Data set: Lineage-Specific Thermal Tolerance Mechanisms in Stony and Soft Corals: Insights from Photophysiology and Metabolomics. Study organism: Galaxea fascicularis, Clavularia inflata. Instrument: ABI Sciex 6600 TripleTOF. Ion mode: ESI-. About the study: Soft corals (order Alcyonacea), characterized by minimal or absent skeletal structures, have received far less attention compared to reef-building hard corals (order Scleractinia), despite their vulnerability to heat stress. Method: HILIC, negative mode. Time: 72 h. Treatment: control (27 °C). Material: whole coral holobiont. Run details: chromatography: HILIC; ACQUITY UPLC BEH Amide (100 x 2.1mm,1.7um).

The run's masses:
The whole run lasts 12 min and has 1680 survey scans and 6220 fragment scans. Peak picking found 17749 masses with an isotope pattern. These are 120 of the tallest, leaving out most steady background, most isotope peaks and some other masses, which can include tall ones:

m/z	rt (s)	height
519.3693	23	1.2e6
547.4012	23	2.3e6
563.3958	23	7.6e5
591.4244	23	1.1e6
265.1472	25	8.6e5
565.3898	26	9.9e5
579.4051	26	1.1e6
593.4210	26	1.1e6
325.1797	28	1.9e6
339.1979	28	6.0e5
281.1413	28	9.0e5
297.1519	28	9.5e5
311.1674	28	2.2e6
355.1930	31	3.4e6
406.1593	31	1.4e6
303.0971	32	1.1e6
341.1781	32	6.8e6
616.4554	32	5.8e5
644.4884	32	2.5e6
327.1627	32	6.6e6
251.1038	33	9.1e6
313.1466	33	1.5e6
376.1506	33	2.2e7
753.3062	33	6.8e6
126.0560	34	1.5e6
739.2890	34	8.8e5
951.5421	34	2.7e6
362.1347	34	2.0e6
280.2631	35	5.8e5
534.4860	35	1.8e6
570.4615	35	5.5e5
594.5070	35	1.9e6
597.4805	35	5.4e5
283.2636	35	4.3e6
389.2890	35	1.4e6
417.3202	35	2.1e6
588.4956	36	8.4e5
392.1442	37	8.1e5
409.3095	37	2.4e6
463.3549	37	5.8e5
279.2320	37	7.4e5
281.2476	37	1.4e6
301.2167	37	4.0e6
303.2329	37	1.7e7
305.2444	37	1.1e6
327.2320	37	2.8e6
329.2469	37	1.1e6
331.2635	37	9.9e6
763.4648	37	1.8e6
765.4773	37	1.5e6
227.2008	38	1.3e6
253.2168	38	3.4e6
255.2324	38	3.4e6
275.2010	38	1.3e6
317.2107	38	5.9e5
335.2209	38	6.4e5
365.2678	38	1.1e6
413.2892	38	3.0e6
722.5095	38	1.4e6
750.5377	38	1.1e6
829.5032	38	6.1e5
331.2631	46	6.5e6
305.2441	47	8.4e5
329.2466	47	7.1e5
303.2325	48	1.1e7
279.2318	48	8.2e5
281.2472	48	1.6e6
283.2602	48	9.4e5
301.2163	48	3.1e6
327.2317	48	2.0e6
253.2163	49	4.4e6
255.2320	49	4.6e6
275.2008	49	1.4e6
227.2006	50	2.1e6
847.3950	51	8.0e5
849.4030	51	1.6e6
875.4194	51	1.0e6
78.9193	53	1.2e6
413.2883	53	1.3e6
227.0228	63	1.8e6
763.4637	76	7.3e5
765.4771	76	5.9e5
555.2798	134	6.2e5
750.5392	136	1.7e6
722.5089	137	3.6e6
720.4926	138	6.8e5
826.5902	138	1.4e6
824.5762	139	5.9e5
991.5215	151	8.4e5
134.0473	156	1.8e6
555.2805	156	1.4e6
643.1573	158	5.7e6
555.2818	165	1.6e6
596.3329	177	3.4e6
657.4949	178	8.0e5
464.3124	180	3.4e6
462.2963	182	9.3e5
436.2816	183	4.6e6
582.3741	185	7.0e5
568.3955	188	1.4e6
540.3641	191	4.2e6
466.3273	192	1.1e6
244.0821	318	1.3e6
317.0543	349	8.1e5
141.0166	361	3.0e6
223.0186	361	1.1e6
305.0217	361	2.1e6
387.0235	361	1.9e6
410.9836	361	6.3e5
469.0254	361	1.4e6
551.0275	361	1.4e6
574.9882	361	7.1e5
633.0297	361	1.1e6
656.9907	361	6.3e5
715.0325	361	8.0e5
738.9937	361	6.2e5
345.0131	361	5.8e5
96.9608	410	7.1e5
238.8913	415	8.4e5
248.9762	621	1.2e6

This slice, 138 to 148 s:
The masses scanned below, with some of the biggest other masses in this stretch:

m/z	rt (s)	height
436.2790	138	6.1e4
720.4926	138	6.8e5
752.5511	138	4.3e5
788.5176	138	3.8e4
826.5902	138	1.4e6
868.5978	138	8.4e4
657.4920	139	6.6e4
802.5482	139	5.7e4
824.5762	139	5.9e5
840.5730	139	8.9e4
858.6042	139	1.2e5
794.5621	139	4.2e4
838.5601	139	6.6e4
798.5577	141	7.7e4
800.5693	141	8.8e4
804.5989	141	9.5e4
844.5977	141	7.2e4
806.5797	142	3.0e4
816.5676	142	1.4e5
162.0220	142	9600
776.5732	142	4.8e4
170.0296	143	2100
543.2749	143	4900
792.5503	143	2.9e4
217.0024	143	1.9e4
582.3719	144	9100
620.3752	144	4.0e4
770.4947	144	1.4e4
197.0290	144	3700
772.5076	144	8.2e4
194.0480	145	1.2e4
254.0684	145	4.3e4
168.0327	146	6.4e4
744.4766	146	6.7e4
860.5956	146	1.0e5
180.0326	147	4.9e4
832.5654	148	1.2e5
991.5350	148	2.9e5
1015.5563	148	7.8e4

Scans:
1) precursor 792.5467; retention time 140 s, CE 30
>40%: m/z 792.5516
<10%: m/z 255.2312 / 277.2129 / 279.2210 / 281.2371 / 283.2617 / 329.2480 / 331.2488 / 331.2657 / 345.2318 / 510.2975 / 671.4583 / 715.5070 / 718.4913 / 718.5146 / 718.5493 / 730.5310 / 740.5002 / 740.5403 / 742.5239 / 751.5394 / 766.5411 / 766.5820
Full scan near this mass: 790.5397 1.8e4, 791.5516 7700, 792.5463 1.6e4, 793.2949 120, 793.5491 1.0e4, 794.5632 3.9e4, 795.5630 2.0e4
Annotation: Best ion formula, uncertain: C45H79NO8P-. Confidence 0.53.
Annotated peaks:
- 255.2312: C16H31O2-
- 283.2617: C18H35O2-
- 329.2480: C22H33O2-
- 331.2488: C18H35O5-
- 331.2657: C22H35O2-
- 510.2975: C27H45NO6P-
- 718.5146: C42H73NO6P- (C3H6O2 lost)
- 718.5493: C43H77NO5P- (C2H2O3 lost)
- 740.5002: C44H71NO6P-
- 766.5411: C43H77NO8P- (C2H2 lost)
- 792.5516: precursor

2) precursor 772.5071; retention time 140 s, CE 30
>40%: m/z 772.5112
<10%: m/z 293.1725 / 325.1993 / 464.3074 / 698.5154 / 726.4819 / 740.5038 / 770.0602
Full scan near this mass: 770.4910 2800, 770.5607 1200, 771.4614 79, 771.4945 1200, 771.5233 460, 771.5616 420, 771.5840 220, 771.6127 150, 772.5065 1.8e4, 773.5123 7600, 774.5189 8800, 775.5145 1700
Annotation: Tentatively CCCCCCCCCCCCCCCCC=COCC(COP(=O)(O)OCCN)OC(=O)CC=CCC1C(O)CC(O)C1C=CC(O)CCCCC or a related isomer (C41H76NO10P, [M-H]-). Confidence 0.51. Likely class: Glycerophospholipids.
Chance of each structure for C41H76NO10P [M-H]-:
- 39% CCCCCCCCCCCCCCCCC=COCC(COP(=O)(O)OCCN)OC(=O)CC=CCC1C(O)CC(O)C1C=CC(O)CCCCC
- 27% CCCCCCCCCCCCCCCCC=COC(COC(=O)CC=CCC1C(O)CC(O)C1C=CC(O)CCCCC)COP(=O)(O)OCCN
- 34% none of these
Annotated peaks:
- 293.1725: C17H25O4-
- 325.1993: C18H29O5-
- 698.5154: C39H73NO7P- (C2H2O3 lost)
- 772.5112: precursor

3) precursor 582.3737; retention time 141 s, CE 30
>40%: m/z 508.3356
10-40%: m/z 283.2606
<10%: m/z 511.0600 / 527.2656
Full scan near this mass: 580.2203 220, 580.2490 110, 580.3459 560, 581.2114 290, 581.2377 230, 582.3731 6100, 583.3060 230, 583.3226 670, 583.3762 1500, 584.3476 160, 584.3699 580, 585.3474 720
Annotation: Likely the lipid LPC 18:0 (C26H54NO7P, [M+CH3COO]-). Confidence 0.79.
Annotated peaks:
- 283.2606: C18H35O2-
- 508.3356: C25H51NO7P- (C3H6O2 lost)

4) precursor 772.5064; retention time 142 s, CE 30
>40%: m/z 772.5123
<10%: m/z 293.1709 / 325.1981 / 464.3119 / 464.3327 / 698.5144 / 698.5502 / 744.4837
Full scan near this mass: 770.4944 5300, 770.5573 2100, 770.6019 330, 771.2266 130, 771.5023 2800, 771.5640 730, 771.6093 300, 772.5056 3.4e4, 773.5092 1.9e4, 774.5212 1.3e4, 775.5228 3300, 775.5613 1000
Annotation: Losses from the precursor: C2H4 to 744.4837, C2H2O3 to 698.5144. No confident formula. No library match.

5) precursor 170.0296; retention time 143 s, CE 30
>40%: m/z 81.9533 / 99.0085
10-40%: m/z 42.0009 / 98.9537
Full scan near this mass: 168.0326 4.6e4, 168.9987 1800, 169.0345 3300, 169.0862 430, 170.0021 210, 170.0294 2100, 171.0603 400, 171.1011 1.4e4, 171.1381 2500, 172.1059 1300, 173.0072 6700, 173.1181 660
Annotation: Best ion formula, uncertain: C4H10NO4S-. The selected precursor is its M+2 isotope peak.

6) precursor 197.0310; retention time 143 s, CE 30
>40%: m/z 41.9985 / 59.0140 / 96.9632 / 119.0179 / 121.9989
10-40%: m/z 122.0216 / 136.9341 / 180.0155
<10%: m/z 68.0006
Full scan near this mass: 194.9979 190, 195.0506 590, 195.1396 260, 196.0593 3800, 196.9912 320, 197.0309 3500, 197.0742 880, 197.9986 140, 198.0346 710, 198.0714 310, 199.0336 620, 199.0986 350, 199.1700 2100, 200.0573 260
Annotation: Losses from the precursor: C2H5NO2 to 121.9989. Low-mass fragments fit 59.0140 C2H3O2-. No confident formula. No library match.

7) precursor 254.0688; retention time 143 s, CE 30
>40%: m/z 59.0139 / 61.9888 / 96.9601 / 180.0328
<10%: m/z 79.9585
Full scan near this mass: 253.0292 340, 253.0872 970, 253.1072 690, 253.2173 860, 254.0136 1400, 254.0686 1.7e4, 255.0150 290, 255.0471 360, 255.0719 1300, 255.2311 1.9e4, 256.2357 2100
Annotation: Best ion formula, uncertain: C8H16NO6S-. Another ion of the same compound would help confirm this. Confidence 0.68.
Annotated peaks:
- 59.0139: C2H3O2-
- 96.9601: HO4S-
- 180.0328: C5H10NO4S- (C3H6O2 lost)

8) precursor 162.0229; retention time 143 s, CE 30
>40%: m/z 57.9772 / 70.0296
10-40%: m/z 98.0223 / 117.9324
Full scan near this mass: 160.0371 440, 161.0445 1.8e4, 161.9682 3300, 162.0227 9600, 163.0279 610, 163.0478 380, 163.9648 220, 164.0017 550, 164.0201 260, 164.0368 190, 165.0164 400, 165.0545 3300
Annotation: Ion C5H8NO3S-, likely [M-H]- of C5H9NO3S; structure open. Confidence 0.77.
Annotated peaks:
- 57.9772: CNS-
- 70.0296: C3H4NO- (C2H4O2S lost)

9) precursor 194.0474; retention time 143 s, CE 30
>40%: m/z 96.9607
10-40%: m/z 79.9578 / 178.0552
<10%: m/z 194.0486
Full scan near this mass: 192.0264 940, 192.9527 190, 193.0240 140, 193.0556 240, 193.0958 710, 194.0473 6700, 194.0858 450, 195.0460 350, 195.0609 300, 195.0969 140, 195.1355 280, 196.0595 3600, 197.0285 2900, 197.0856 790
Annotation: Ion C6H12NO4S-, likely [M-H]- of C6H13NO4S; structure open. Confidence 0.71. Likely class: Organic sulfuric acids and derivatives.
Chance of each structure for C6H13NO4S [M-H]-:
- 13% O=S(=O)(O)OCCCCN1CC1 (in silico)
- 87% none of these
Annotated peaks:
- 96.9607: HO4S- (C6H11N lost)
- 194.0486: precursor

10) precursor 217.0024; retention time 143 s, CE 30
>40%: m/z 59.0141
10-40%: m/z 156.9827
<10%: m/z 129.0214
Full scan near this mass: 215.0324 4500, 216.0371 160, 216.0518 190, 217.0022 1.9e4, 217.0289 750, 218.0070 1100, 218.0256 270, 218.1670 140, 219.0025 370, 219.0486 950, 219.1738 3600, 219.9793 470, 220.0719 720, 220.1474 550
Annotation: Losses from the precursor: C2H4O2 to 156.9827. Low-mass fragments fit 59.0141 C2H3O2-. No confident formula. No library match.

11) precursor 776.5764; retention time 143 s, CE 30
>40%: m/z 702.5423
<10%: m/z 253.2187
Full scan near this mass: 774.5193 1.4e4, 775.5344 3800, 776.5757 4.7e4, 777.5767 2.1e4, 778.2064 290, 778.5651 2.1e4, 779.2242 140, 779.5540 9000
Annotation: Ion C42H83NO9P-, likely [M+CH3COO]- of C40H80NO7P; structure open. Confidence 0.92. Likely class: Glycerophospholipids.
Annotated peaks:
- 253.2187: C16H29O2-
- 702.5423: C39H77NO7P- (C3H6O2 lost)

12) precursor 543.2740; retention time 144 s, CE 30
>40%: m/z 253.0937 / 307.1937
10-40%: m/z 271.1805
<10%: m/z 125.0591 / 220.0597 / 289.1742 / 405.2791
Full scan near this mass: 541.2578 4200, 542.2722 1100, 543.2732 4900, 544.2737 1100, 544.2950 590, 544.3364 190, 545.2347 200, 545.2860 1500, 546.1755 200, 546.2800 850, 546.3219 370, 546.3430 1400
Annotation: A weak lead: LPG 19:2, C25H47O9P, [M+Na-2H]-. Another ion of the same compound would help confirm this. Confidence 0.77.
Annotated peaks:
- 307.1937: C18H27O4-
- 405.2791: C21H42O5P-

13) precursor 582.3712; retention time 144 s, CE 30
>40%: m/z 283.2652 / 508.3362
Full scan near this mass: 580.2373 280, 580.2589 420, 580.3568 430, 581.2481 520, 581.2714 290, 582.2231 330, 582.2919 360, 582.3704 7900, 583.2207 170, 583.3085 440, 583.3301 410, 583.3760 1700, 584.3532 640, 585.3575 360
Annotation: Likely the lipid LPC 18:0 (C26H54NO7P, [M+CH3COO]-). Confidence 0.79.
Annotated peaks:
- 283.2652: C18H35O2-
- 508.3362: C25H51NO7P- (C3H6O2 lost)

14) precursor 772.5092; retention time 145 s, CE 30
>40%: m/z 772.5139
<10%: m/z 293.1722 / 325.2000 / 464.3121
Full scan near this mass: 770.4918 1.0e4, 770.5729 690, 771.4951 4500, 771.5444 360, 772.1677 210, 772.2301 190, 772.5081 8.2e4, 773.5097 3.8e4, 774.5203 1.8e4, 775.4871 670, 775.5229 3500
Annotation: Tentatively CCCCCCCCCCCCCCCCC=COCC(COP(=O)(O)OCCN)OC(=O)CC=CCC1C(O)CC(O)C1C=CC(O)CCCCC or a related isomer (C41H76NO10P, [M-H]-). Confidence 0.51. Likely class: Glycerophospholipids.
Chance of each structure for C41H76NO10P [M-H]-:
- 39% CCCCCCCCCCCCCCCCC=COCC(COP(=O)(O)OCCN)OC(=O)CC=CCC1C(O)CC(O)C1C=CC(O)CCCCC
- 27% CCCCCCCCCCCCCCCCC=COC(COC(=O)CC=CCC1C(O)CC(O)C1C=CC(O)CCCCC)COP(=O)(O)OCCN
- 34% none of these
Annotated peaks:
- 293.1722: C17H25O4-
- 325.2000: C18H29O5-
- 464.3121: C23H47NO6P-
- 772.5139: precursor

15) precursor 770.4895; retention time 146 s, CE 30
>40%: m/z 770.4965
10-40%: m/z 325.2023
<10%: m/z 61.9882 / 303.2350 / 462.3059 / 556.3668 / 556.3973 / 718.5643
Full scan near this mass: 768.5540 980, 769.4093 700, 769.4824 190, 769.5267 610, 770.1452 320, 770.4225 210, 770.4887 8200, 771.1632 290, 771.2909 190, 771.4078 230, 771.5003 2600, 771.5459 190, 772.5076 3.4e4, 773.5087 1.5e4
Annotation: Best ion formula, uncertain: C41H73NO10P-. A better scan would help confirm this. Confidence 0.78.
Chance of each structure for C41H74NO10P [M-H]-:
- 12% CCCCCCCCC=CCCCCCCC=COC(COC(=O)CC=CCC1C(O)CC(O)C1C=CC(O)CCCCC)COP(=O)(O)OCCN
- 10% CCCCCCC=CCCCCCCCCC=COC(COC(=O)CC=CCC1C(O)CC(O)C1C=CC(O)CCCCC)COP(=O)(O)OCCN
- 5% CCCCCCC=CCCCCCCCCC=COCC(COP(=O)(O)OCCN)OC(=O)CC=CCC1C(O)CC(O)C1C=CC(O)CCCCC
- 4% CCCCCCCCC=CCCCCCCC=COCC(COP(=O)(O)OCCN)OC(=O)CC=CCC1C(O)CC(O)C1C=CC(O)CCCCC
- 69% none of these
Annotated peaks:
- 303.2350: C20H31O2-
- 325.2023: C18H29O5-
- 556.3668: C26H55NO9P-
- 770.4965: precursor

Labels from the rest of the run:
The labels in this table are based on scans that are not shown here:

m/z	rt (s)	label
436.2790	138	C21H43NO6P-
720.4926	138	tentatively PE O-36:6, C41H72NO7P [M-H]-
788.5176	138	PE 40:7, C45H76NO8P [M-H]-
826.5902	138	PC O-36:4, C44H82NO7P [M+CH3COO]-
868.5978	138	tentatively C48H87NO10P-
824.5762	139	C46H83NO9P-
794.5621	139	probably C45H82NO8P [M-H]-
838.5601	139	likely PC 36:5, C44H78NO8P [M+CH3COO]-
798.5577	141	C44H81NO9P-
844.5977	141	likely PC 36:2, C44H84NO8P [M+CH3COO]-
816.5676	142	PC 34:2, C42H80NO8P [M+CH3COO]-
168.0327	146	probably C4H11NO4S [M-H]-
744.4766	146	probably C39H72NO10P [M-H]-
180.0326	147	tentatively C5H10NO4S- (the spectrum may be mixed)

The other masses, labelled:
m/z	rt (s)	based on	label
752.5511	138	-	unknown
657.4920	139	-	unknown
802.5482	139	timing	probably [M+Cl]- of the molecule that gives 826.5902 (PC O-36:4)
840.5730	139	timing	probably [M+HCOO]- of the molecule that gives 794.5621 (C45H82NO8P)
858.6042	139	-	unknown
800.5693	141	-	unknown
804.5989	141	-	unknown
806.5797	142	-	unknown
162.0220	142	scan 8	probably C5H9NO3S [M-H]-
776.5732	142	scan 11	probably C40H80NO7P [M+CH3COO]-
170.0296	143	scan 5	perhaps an isotope peak of C4H10NO4S-
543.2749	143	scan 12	tentatively LPG 19:2, C25H47O9P [M+Na-2H]-
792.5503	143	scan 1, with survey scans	probably an isotope peak of 790.5547, and not the ion that its scan alone suggests
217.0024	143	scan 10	unknown
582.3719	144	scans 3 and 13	likely LPC 18:0, C26H54NO7P [M+CH3COO]-
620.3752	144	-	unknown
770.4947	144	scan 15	tentatively C41H73NO10P-
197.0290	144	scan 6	unknown
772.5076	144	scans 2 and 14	tentatively CCCCCCCCCCCCCCCCC=COCC(COP(=O)(O)OCCN)OC(=O)CC=CCC1C(O)CC(O)C1C=CC(O)CCCCC or an isomer, C41H76NO10P [M-H]-
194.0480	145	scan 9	probably C6H13NO4S [M-H]-
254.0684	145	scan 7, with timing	probably [M+CH3COO]- of the molecule that gives 194.0480 (C6H13NO4S)
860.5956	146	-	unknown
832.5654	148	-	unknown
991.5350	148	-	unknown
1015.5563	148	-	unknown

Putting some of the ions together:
- At 138 s, 2 masses probably come from one molecule, PC O-36:4 (C44H82NO7P): 826.5902 [M+CH3COO]- and 802.5482 [M+Cl]-.
- At 139 s, 2 masses probably come from one molecule, C45H82NO8P: 794.5621 [M-H]- and 840.5730 [M+HCOO]-.
- At 145 s, 2 masses probably come from one molecule, C6H13NO4S: 194.0480 [M-H]- and 254.0684 [M+CH3COO]-.